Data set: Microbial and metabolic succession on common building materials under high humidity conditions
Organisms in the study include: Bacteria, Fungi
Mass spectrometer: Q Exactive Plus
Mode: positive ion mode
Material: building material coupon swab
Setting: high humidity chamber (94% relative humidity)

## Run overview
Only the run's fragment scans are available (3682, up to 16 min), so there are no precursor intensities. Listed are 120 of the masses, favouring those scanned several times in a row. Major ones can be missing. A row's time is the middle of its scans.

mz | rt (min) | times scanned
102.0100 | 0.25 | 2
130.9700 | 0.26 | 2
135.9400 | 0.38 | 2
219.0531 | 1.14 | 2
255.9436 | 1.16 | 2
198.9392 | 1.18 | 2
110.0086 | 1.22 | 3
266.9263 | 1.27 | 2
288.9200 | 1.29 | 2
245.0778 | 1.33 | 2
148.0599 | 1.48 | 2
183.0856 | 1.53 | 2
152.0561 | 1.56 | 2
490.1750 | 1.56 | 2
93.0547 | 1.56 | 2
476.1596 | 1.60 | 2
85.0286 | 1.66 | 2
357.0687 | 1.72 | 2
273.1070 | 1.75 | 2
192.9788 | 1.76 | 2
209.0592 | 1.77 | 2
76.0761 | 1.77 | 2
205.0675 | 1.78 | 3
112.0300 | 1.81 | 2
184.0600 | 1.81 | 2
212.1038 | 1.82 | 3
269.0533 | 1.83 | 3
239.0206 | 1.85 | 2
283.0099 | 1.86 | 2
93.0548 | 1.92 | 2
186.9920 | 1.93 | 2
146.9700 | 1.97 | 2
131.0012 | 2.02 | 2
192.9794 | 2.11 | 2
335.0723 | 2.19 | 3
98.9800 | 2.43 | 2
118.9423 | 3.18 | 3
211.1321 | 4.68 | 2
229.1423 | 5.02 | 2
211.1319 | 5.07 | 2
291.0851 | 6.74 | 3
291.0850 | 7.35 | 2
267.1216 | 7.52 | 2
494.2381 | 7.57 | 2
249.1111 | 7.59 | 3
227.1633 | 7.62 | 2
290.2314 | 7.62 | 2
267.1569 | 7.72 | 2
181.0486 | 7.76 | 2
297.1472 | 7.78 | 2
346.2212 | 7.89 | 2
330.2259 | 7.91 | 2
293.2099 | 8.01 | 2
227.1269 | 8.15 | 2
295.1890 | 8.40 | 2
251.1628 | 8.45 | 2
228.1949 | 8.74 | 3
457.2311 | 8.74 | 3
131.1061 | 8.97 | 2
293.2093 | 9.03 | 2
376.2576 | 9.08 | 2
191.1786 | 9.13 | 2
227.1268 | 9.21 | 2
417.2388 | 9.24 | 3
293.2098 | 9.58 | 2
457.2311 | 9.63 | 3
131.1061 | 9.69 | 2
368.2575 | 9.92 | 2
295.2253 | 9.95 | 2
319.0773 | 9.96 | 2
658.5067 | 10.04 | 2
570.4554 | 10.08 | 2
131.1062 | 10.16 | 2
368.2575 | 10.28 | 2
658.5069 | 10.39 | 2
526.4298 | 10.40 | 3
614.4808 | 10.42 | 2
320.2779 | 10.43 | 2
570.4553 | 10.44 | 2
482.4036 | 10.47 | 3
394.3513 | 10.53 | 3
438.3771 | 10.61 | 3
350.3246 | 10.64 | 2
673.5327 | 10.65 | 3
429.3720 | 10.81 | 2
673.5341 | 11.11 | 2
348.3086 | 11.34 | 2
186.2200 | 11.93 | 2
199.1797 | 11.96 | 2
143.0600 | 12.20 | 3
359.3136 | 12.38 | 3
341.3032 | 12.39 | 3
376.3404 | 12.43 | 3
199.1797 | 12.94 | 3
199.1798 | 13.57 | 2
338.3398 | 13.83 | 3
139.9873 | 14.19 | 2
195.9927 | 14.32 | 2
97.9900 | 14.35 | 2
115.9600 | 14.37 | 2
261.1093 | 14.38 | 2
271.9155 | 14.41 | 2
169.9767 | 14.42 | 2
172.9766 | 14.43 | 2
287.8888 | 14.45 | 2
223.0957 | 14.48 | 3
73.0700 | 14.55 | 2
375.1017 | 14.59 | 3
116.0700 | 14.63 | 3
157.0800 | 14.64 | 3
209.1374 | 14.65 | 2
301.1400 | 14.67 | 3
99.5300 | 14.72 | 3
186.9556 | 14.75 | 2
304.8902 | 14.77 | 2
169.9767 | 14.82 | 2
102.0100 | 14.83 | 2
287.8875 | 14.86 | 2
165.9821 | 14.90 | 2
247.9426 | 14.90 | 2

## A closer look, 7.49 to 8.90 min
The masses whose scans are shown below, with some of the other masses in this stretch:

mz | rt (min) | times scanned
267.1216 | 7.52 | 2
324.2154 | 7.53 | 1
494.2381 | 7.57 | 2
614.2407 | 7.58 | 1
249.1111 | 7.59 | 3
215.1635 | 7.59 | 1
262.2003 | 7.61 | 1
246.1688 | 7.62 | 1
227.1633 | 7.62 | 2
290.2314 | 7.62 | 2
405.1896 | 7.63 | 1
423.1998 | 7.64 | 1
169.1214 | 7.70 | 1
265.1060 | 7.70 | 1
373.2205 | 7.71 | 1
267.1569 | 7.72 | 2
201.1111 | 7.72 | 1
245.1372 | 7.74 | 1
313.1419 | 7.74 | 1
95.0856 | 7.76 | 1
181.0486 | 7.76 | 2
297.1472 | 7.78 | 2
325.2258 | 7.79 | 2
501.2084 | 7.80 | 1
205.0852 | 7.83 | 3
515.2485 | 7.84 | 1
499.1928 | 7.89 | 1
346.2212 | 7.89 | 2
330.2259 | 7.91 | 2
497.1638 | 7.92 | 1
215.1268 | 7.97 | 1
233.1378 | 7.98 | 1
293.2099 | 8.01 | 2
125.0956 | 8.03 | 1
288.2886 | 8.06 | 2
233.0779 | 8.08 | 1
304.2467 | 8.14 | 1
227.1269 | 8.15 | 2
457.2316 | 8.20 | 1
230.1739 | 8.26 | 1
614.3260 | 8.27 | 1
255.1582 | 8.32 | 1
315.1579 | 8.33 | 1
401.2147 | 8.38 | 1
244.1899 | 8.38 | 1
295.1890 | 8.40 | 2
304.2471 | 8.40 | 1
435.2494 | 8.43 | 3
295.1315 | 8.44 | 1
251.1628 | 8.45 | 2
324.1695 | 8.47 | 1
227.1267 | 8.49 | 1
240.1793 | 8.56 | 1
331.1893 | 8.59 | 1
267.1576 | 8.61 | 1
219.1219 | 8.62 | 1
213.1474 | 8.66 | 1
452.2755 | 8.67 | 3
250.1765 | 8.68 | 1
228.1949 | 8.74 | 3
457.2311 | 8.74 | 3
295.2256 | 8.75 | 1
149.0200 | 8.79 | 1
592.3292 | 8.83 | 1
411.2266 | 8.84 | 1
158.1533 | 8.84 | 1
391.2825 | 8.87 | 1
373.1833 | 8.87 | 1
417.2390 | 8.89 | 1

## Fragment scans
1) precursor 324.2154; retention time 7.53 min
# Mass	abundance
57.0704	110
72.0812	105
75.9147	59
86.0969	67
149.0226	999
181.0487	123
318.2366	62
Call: Composition C18H30NO4+; not identified further. Estimated probability 0.99.
Annotated peaks:
- 181.0487 = C9H9O4+ (C9H21N lost)
- 149.0226 = C8H5O3+
- 57.0704 = C4H9+
Chance of each structure:
- CCCCCCCC(C)NC(Cc1ccc(O)c(O)c1)C(=O)O as [M+H]+ (0.13)
- Dipentyl phthalate, CCCCCOC(=O)c1ccccc1C(=O)OCCCCC as [M+NH4]+ (0.08)
- none of these (0.79)

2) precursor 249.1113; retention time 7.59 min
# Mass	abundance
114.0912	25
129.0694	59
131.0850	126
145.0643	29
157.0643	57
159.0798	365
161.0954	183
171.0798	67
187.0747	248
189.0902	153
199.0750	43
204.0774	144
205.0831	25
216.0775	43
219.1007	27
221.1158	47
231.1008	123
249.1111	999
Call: Composition C14H17O4+; not identified further. Estimated probability 1.00.
Annotated peaks:
- 249.1111 = C14H17O4+ (precursor)
- 231.1008 = C14H15O3+ (H2O lost)
- 221.1158 = C13H17O3+ (CO lost)
- 219.1007 = C13H15O3+ (CH2O lost)
- 216.0775 = C13H12O3+•
- 204.0774 = C12H12O3+•
- 199.0750 = C13H11O2+
- 189.0902 = C12H13O2+ (C2H4O2 lost)
- 187.0747 = C12H11O2+ (C2H6O2 lost)
- 171.0798 = C12H11O+ (C2H6O3 lost)
- 161.0954 = C11H13O+ (C3H4O3 lost)
- 159.0798 = C11H11O+ (C3H6O3 lost)
- 157.0643 = C11H9O+ (C3H8O3 lost)
- 145.0643 = C10H9O+ (C4H8O3 lost)
- 131.0850 = C10H11+ (C4H6O4 lost)
- 129.0694 = C10H9+ (C4H8O4 lost)

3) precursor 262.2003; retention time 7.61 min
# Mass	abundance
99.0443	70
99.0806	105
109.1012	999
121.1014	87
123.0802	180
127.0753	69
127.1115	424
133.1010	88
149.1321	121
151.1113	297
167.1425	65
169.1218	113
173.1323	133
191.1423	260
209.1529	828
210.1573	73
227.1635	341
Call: C13H28NO4+; most likely C13H24O4 as [M+NH4]+. No structure assigned. Estimated probability 0.98.
Annotated peaks:
- 227.1635 = C13H23O3+ (H2O + NH3 lost)
- 209.1529 = C13H21O2+ (2 H2O + NH3 lost)
- 191.1423 = C13H19O+
- 173.1323 = C13H17+
- 169.1218 = C10H17O2+
- 167.1425 = C11H19O+
- 151.1113 = C10H15O+
- 149.1321 = C11H17+
- 133.1010 = C10H13+
- 127.1115 = C8H15O+ (C5H13NO3 lost)
- 127.0753 = C7H11O2+
- 123.0802 = C8H11O+
- 121.1014 = C9H13+
- 109.1012 = C8H13+
- 99.0806 = C6H11O+ (C7H17NO3 lost)
- 99.0443 = C5H7O2+
Chance of each structure for C13H24O4 [M+NH4]+:
- CC(=O)CCC(O)C1(C)CCC(C(C)(C)O)O1 (0.11)
- none of these (0.89)

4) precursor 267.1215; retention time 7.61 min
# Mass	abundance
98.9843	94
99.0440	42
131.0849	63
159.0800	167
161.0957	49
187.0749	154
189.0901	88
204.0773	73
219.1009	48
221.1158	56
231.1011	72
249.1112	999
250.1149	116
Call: C14H19O5+; most likely C14H18O5 as [M+H]+. No structure assigned. Estimated probability 0.93.
Annotated peaks:
- 249.1112 = C14H17O4+ (H2O lost)
- 231.1011 = C14H15O3+ (2 H2O lost)
- 221.1158 = C13H17O3+ (CH2O2 lost)
- 219.1009 = C13H15O3+ (CH4O2 lost)
- 189.0901 = C12H13O2+ (C2H6O3 lost)
- 187.0749 = C12H11O2+
- 161.0957 = C11H13O+ (C3H6O4 lost)
- 159.0800 = C11H11O+ (C3H8O4 lost)
- 131.0849 = C10H11+ (C4H8O5 lost)
- 99.0440 = C5H7O2+ (C9H12O3 lost)

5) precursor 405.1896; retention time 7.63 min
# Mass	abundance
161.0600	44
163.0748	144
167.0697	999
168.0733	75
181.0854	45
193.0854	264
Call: Composition C22H29O7+; not identified further. Estimated probability 1.00.
Annotated peaks:
- 193.0854 = C11H13O3+
- 181.0854 = C10H13O3+
- 167.0697 = C9H11O3+
- 163.0748 = C10H11O2+
- 161.0600 = C10H9O2+

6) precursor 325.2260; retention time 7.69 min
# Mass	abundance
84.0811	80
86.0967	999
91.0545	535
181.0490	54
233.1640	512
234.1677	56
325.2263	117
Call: Level 2: Denatonium | C21H29N2O | [M]+ | CC[N+](CC)(CC(=O)Nc1c(C)cccc1C)Cc1ccccc1 No standard was run, so an isomer is possible. Class: Organic acids and derivatives > Carboxylic acids and derivatives.
Annotated peaks:
- 325.2263 = C21H29N2O+ (precursor)
- 233.1640 = C14H21N2O+ (C7H8 lost)
- 91.0545 = C7H7+ benzyl/tropylium
- 86.0967 = C5H12N+
- 84.0811 = C5H10N+

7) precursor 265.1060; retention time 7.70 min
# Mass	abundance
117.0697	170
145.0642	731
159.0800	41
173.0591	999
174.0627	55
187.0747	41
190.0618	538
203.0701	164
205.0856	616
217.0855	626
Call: Composition C14H17O5+; not identified further. Estimated probability 1.00.
Annotated peaks:
- 217.0855 = C13H13O3+ (CH4O2 lost)
- 205.0856 = C12H13O3+ (C2H4O2 lost)
- 203.0701 = C12H11O3+ (C2H6O2 lost)
- 190.0618 = C11H10O3+•
- 187.0747 = C12H11O2+ (C2H6O3 lost)
- 173.0591 = C11H9O2+ (C3H8O3 lost)
- 159.0800 = C11H11O+ (C3H6O4 lost)
- 145.0642 = C10H9O+ (C4H8O4 lost)
- 117.0697 = C9H9+ (C5H8O5 lost)

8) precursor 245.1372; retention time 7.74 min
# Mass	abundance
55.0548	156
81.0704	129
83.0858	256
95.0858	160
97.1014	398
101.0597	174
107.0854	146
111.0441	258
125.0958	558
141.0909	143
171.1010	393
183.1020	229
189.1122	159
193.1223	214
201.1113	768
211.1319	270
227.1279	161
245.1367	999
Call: Tentative composition C12H21O5+. Estimated probability 0.76.
Annotated peaks:
- 245.1367 = C12H21O5+ (precursor)
- 227.1279 = C12H19O4+ (H2O lost)
- 201.1113 = C10H17O4+ (C2H4O lost)
- 189.1122 = C9H17O4+ (C3H4O lost)
- 183.1020 = C10H15O3+ (C2H6O2 lost)
- 171.1010 = C9H15O3+ (C3H6O2 lost)
- 141.0909 = C8H13O2+ (C4H8O3 lost)
- 125.0958 = C8H13O+ (C4H8O4 lost)
- 111.0441 = C6H7O2+ (C6H14O3 lost)
- 107.0854 = C8H11+ (C4H10O5 lost)
- 101.0597 = C5H9O2+ (C7H12O3 lost)
- 97.1014 = C7H13+ (C5H8O5 lost)
- 95.0858 = C7H11+ (C5H10O5 lost)
- 83.0858 = C6H11+ (C6H10O5 lost)
- 81.0704 = C6H9+ (C6H12O5 lost)
- 55.0548 = C4H7+ (C8H14O5 lost)

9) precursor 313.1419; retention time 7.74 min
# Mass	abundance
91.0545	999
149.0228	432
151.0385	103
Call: [M+H]+ of C19H20O4: Benzyl butyl phthalate, CCCCOC(=O)c1ccccc1C(=O)OCc1ccccc1, or an isomer much like it. Estimated probability 0.97. Class: Benzene and substituted derivatives.
Annotated peaks:
- 151.0385 = C8H7O3+ (C11H14O lost)
- 149.0228 = C8H5O3+ (C11H16O lost)
- 91.0545 = C7H7+
Chance of each structure for C19H20O4 [M+H]+:
- Benzyl butyl phthalate, CCCCOC(=O)c1ccccc1C(=O)OCc1ccccc1 (0.48)
- none of these (0.52)

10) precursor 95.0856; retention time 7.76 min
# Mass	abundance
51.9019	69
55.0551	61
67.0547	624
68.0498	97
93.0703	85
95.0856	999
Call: Composition C7H11+; not identified further. Estimated probability 0.99.
Annotated peaks:
- 95.0856 = C7H11+ (precursor)
- 67.0547 = C5H7+ (C2H4 lost)
- 55.0551 = C4H7+ (C3H4 lost)

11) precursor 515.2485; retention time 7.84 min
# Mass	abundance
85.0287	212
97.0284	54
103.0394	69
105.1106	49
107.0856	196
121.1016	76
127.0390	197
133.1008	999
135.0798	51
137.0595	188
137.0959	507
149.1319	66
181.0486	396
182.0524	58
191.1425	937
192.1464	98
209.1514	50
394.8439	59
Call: C25H39O11+; most likely C25H38O11 as [M+H]+. No structure assigned. Estimated probability 0.83.
Annotated peaks:
- 191.1425 = C13H19O+
- 181.0486 = C9H9O4+
- 149.1319 = C11H17+
- 137.0959 = C9H13O+
- 137.0595 = C8H9O2+
- 135.0798 = C9H11O+
- 133.1008 = C10H13+
- 127.0390 = C6H7O3+
- 121.1016 = C9H13+
- 107.0856 = C8H11+
- 103.0394 = C4H7O3+
- 97.0284 = C5H5O2+
- 85.0287 = C4H5O2+
Chance of each structure for C25H38O11 [M+H]+:
- CC1=CC(=O)CC(C)(C)C1C=CC(C)OC1OC(COC(=O)CC(C)(O)CC(=O)O)C(O)C(O)C1O (in silico) (0.09)
- CC1=CC(=O)CC(C)(C)C1C=CC(C)OC1OC(CO)C(O)C(OC(=O)CC(C)(O)CC(=O)O)C1O (in silico) (0.07)
- none of these (0.84)

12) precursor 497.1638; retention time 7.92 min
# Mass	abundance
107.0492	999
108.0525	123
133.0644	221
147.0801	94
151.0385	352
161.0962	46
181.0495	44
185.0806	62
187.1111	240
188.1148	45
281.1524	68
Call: C23H29O12+; most likely C23H28O12 as [M+H]+. No structure assigned. Estimated probability 0.99. Class: Tannins.
Annotated peaks:
- 281.1524 = C19H21O2+
- 187.1111 = C13H15O+
- 185.0806 = C9H13O4+
- 181.0495 = C9H9O4+
- 161.0962 = C11H13O+
- 151.0385 = C8H7O3+
- 147.0801 = C10H11O+
- 133.0644 = C9H9O+
- 107.0492 = C7H7O+
Chance of each structure for C23H28O12 [M+H]+:
- COc1cc(C(=O)OCC2OC(Oc3cc(OC)c(OC)c(OC)c3)C(O)C(O)C2O)ccc1O (0.13)
- none of these (0.87)

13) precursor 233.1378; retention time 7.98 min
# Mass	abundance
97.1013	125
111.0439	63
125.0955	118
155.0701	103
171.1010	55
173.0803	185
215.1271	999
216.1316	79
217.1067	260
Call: C11H21O5+; most likely C11H20O5 as [M+H]+. No structure assigned. Estimated probability 0.83.
Annotated peaks:
- 217.1067 = C10H17O5+ (CH4 lost)
- 215.1271 = C11H19O4+ (H2O lost)
- 173.0803 = C8H13O4+ (C3H8O lost)
- 171.1010 = C9H15O3+ (C2H6O2 lost)
- 155.0701 = C8H11O3+
- 125.0955 = C8H13O+ (C3H8O4 lost)
- 111.0439 = C6H7O2+
- 97.1013 = C7H13+ (C4H8O5 lost)

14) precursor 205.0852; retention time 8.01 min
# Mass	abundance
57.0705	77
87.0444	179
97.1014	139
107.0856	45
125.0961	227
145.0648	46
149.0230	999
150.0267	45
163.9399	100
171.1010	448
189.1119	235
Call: Composition C12H13O3+; not identified further. Possibly formed in the source. Estimated probability 0.99.
Annotated peaks:
- 149.0230 = C8H5O3+ (C4H8 lost)
- 145.0648 = C10H9O+ (C2H4O2 lost)
- 107.0856 = C8H11+ (C4H2O3 lost)
- 87.0444 = C4H7O2+ (C8H6O lost)
- 57.0705 = C4H9+ (C8H4O3 lost)

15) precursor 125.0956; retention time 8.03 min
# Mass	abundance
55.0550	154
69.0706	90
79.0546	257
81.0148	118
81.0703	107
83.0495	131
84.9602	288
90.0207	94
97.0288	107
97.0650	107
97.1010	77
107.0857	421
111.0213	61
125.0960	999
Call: Composition C8H13O+; not identified further. Possibly formed in the source. Estimated probability 0.99.
Annotated peaks:
- 125.0960 = C8H13O+ (precursor)
- 107.0857 = C8H11+ (H2O lost)
- 97.1010 = C7H13+ (CO lost)
- 97.0650 = C6H9O+ (C2H4 lost)
- 83.0495 = C5H7O+ (C3H6 lost)
- 81.0703 = C6H9+ (C2H4O lost)
- 79.0546 = C6H7+ (C2H6O lost)
- 69.0706 = C5H9+ (C3H4O lost)
- 55.0550 = C4H7+ (C4H6O lost)

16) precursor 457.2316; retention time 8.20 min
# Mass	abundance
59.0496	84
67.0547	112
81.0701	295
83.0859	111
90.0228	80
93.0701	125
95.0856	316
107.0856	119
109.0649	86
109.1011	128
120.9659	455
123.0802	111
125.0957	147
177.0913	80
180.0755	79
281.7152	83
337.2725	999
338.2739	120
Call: A weak lead: LPA 18:2, C21H39O7P, [M+Na]+. This ion alone may not settle the call. Estimated probability 0.69.
Annotated peaks:
- 337.2725 = C19H38NaO3+ (C2HO4P lost)
- 177.0913 = C11H13O2+
- 125.0957 = C8H13O+
- 123.0802 = C8H11O+
- 109.1011 = C8H13+
- 109.0649 = C7H9O+
- 107.0856 = C8H11+
- 95.0856 = C7H11+
- 93.0701 = C7H9+
- 83.0859 = C6H11+
- 81.0701 = C6H9+
- 67.0547 = C5H7+
- 59.0496 = C3H7O+

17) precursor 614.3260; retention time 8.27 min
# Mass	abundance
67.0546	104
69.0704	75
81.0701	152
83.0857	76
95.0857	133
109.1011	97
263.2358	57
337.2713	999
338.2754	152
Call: Likely the lipid LPI 18:2 (C27H49O12P, [M+NH4]+). Estimated probability 0.85.
Annotated peaks:
- 337.2713 = C21H37O3+
- 263.2358 = C18H31O+
- 109.1011 = C8H13+
- 95.0857 = C7H11+
- 83.0857 = C6H11+
- 81.0701 = C6H9+
- 69.0704 = C5H9+
- 67.0546 = C5H7+

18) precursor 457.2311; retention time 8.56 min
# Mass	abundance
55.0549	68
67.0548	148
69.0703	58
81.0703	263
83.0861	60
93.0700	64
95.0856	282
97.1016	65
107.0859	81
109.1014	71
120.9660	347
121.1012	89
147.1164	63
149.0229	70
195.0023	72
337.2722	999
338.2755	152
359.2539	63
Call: C21H39NaO7P+; most likely C21H39O7P as [M+Na]+. No structure assigned. Estimated probability 0.94. Class: Glycerophospholipids.
Annotated peaks:
- 359.2539 = C21H36NaO3+ (H3PO4 lost)
- 337.2722 = C19H38NaO3+ (C2HO4P lost)
- 195.0023 = C3H9NaO6P+
- 149.0229 = C8H5O3+
- 147.1164 = C11H15+
- 121.1012 = C9H13+
- 109.1014 = C8H13+
- 107.0859 = C8H11+
- 97.1016 = C7H13+
- 95.0856 = C7H11+
- 93.0700 = C7H9+
- 83.0861 = C6H11+
- 81.0703 = C6H9+
- 69.0703 = C5H9+
- 67.0548 = C5H7+
- 55.0549 = C4H7+

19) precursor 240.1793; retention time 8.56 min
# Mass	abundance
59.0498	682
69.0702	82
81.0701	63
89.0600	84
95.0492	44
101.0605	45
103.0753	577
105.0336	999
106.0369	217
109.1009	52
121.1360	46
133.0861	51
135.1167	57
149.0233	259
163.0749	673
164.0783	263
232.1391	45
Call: Composition C10H26NO5+; not identified further.

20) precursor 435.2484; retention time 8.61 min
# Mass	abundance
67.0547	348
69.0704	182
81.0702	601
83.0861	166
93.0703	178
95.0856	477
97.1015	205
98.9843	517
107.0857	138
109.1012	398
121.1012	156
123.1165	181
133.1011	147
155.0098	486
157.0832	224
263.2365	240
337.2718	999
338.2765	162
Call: C21H40O7P+; most likely C21H39O7P as [M+H]+. No structure assigned. Estimated probability 0.94. Class: Glycerophospholipids.
Annotated peaks:
- 337.2718 = C21H37O3+ (H3PO4 lost)
- 263.2365 = C18H31O+ (C3H9O6P lost)
- 155.0098 = C3H8O5P+
- 133.1011 = C10H13+
- 123.1165 = C9H15+
- 121.1012 = C9H13+
- 109.1012 = C8H13+
- 107.0857 = C8H11+
- 98.9843 = H4O4P+
- 97.1015 = C7H13+
- 95.0856 = C7H11+
- 93.0703 = C7H9+
- 83.0861 = C6H11+
- 81.0702 = C6H9+
- 69.0704 = C5H9+
- 67.0547 = C5H7+

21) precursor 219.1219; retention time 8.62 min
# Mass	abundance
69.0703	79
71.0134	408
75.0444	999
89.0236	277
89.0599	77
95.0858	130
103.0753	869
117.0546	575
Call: C10H19O5+; most likely C10H18O5 as [M+H]+. No structure assigned. Estimated probability 0.93.
Annotated peaks:
- 117.0546 = C5H9O3+ (C5H10O2 lost)
- 103.0753 = C5H11O2+ (C5H8O3 lost)
- 95.0858 = C7H11+ (C3H8O5 lost)
- 89.0599 = C4H9O2+ (C6H10O3 lost)
- 89.0236 = C3H5O3+ (C7H14O2 lost)
- 75.0444 = C3H7O2+ (C7H12O3 lost)
- 71.0134 = C3H3O2+ (C7H16O3 lost)
- 69.0703 = C5H9+ (C5H10O5 lost)
Chance of each structure for C10H18O5 [M+H]+:
- diethyl 2-ethoxy-2-methylpropanedioate, CCOC(=O)C(C)(OCC)C(=O)OCC (0.07)
- ethyl 4,4-diethoxy-2-oxobutanoate, CCOC(=O)C(=O)CC(OCC)OCC (0.07)
- ethyl 4,4-diethoxy-3-oxobutanoate, CCOC(=O)CC(=O)C(OCC)OCC (0.04)
- none of these (0.82)

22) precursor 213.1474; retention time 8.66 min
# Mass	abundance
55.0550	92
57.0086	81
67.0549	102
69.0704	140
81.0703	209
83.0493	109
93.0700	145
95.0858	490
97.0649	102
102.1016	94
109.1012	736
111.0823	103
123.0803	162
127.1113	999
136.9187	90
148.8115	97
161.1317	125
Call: Composition C12H21O3+; not identified further. Estimated probability 0.99.
Annotated peaks:
- 127.1113 = C8H15O+ (C4H6O2 lost)
- 123.0803 = C8H11O+ (C4H10O2 lost)
- 109.1012 = C8H13+ (C4H8O3 lost)
- 97.0649 = C6H9O+ (C6H12O2 lost)
- 95.0858 = C7H11+ (C5H10O3 lost)
- 93.0700 = C7H9+ (C5H12O3 lost)
- 83.0493 = C5H7O+ (C7H14O2 lost)
- 81.0703 = C6H9+ (C6H12O3 lost)
- 69.0704 = C5H9+ (C7H12O3 lost)
- 67.0549 = C5H7+ (C7H14O3 lost)
- 55.0550 = C4H7+ (C8H14O3 lost)

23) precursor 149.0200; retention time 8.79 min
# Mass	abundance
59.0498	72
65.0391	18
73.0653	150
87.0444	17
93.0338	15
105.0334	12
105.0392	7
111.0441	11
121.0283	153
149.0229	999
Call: Composition C8H5O3+; not identified further.

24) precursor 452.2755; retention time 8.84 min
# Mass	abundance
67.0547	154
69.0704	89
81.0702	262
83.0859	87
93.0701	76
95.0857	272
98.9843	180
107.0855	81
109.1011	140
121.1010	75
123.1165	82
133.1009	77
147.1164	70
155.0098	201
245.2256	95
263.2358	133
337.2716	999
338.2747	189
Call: Composition C21H43NO7P+; not identified further. Estimated probability 0.99. Class: Glycerophospholipids.
Annotated peaks:
- 263.2358 = C18H31O+
- 245.2256 = C18H29+
- 155.0098 = C3H8O5P+
- 147.1164 = C11H15+
- 133.1009 = C10H13+
- 123.1165 = C9H15+
- 121.1010 = C9H13+
- 109.1011 = C8H13+
- 107.0855 = C8H11+
- 98.9843 = H4O4P+
- 95.0857 = C7H11+
- 93.0701 = C7H9+
- 83.0859 = C6H11+
- 81.0702 = C6H9+
- 69.0704 = C5H9+
- 67.0547 = C5H7+

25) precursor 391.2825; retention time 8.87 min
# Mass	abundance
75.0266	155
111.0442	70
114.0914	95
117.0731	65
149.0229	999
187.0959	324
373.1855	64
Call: C24H39O4+; most likely C24H38O4 as [M+H]+. No structure assigned. Estimated probability 0.92. Class: Benzene and substituted derivatives.
Annotated peaks:
- 187.0959 = C9H15O4+
- 149.0229 = C8H5O3+
- 111.0442 = C6H7O2+
Chance of each structure for C24H38O4 [M+H]+:
- Dioctyl Phthalate, CCCCCCCCOC(=O)c1ccccc1C(=O)OCCCCCCCC (0.07)
- 1-O-heptyl 2-O-nonyl benzene-1,2-dicarboxylate, CCCCCCCCCOC(=O)c1ccccc1C(=O)OCCCCCCC (0.05)
- 2-hexadecoxycarbonylbenzoic acid, CCCCCCCCCCCCCCCCOC(=O)c1ccccc1C(=O)O (0.04)
- none of these (0.84)

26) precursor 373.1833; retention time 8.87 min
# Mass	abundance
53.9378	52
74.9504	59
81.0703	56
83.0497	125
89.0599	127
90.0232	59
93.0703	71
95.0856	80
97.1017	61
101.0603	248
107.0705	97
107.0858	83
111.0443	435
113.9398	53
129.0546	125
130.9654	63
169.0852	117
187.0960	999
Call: Composition C18H29O8+; not identified further. Estimated probability 0.96.
Annotated peaks:
- 187.0960 = C9H15O4+ (C9H14O4 lost)
- 169.0852 = C9H13O3+
- 129.0546 = C6H9O3+
- 111.0443 = C6H7O2+
- 107.0858 = C8H11+
- 107.0705 = C4H11O3+
- 101.0603 = C5H9O2+
- 97.1017 = C7H13+
- 95.0856 = C7H11+
- 93.0703 = C7H9+
- 89.0599 = C4H9O2+
- 83.0497 = C5H7O+
- 81.0703 = C6H9+

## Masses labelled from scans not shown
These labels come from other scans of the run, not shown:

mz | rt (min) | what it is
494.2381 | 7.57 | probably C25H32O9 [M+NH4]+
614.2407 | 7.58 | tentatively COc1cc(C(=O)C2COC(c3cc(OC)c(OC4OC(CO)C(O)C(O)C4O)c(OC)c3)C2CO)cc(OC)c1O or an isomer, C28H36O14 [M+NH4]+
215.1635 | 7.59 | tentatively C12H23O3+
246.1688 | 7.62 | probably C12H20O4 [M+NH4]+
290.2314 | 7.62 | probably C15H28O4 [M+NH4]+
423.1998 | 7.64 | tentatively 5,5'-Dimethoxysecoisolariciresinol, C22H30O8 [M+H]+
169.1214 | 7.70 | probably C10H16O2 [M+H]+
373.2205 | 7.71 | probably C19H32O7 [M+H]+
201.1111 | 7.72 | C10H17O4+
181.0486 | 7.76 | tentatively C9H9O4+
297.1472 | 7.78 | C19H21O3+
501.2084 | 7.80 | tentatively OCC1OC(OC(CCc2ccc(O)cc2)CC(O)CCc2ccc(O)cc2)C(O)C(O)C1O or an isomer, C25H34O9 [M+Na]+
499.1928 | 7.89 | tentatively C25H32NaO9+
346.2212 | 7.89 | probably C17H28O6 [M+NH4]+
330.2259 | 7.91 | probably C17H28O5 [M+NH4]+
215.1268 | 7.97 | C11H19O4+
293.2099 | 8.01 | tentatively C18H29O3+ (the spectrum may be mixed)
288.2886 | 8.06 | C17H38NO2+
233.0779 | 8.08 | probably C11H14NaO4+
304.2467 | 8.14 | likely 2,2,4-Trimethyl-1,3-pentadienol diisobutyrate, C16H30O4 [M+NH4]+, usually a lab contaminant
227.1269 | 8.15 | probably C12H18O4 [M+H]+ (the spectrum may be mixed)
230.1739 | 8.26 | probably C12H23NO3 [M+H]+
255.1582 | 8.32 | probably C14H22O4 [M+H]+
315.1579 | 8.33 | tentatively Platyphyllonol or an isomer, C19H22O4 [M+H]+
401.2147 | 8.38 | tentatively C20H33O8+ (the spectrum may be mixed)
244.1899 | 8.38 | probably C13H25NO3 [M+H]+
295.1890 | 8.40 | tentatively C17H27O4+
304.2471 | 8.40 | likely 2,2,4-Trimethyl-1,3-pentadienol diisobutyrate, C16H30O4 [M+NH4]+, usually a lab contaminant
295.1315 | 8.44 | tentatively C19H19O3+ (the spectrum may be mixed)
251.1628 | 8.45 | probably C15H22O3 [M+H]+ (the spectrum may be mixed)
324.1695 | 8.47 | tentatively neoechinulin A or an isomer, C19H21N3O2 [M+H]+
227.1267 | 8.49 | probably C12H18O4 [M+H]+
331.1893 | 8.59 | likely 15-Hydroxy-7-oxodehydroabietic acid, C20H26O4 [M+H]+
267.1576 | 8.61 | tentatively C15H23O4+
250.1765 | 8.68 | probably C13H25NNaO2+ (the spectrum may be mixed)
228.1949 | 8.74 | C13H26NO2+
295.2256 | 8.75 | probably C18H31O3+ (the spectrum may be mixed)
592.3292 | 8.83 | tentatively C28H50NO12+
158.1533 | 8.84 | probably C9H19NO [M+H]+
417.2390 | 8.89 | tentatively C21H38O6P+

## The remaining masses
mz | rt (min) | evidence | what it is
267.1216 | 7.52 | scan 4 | probably C14H18O5 [M+H]+
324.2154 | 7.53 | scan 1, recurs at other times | C18H30NO4+ (perhaps background, or a peak's tail)
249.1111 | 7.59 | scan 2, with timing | probably [M+H-H2O]+ of the molecule that gives 267.1216 (C14H18O5)
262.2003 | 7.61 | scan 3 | probably C13H24O4 [M+NH4]+
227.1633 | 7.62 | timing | probably [M+H-H2O]+ of the molecule that gives 262.2003 (C13H24O4)
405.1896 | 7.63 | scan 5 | C22H29O7+
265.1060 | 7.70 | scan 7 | C14H17O5+
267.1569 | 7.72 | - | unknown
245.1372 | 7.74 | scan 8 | tentatively C12H21O5+
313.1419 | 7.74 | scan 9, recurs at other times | Benzyl butyl phthalate or an isomer, C19H20O4 [M+H]+, usually a lab contaminant (perhaps background, or a peak's tail)
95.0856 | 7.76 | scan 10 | C7H11+
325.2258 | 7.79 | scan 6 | putatively Denatonium, C21H29N2O [M]+, usually a lab contaminant
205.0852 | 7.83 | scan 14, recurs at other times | C12H13O3+ (perhaps background, or a peak's tail)
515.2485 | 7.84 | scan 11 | probably C25H38O11 [M+H]+
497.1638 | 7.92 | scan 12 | probably C23H28O12 [M+H]+
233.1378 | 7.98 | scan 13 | probably C11H20O5 [M+H]+
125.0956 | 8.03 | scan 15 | C8H13O+
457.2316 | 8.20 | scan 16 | tentatively LPA 18:2, C21H39O7P [M+Na]+
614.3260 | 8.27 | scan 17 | likely LPI 18:2, C27H49O12P [M+NH4]+
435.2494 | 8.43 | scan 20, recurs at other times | probably C21H39O7P [M+H]+ (perhaps background, or a peak's tail)
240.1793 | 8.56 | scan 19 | probably C10H26NO5+
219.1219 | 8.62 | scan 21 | probably C10H18O5 [M+H]+
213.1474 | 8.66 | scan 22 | C12H21O3+
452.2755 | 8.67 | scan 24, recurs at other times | C21H43NO7P+ (perhaps background, or a peak's tail)
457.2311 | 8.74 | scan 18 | probably C21H39O7P [M+Na]+
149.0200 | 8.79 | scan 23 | probably C8H5O3+
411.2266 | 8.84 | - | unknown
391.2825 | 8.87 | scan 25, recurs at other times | probably C24H38O4 [M+H]+ (perhaps background, or a peak's tail)
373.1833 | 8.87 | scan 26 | C18H29O8+

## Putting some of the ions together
- At 7.52 min, 2 masses probably come from one molecule, C14H18O5: 267.1216 [M+H]+ and 249.1111 [M+H-H2O]+.
- At 7.61 min, 2 masses probably come from one molecule, C13H24O4: 262.2003 [M+NH4]+ and 227.1633 [M+H-H2O]+.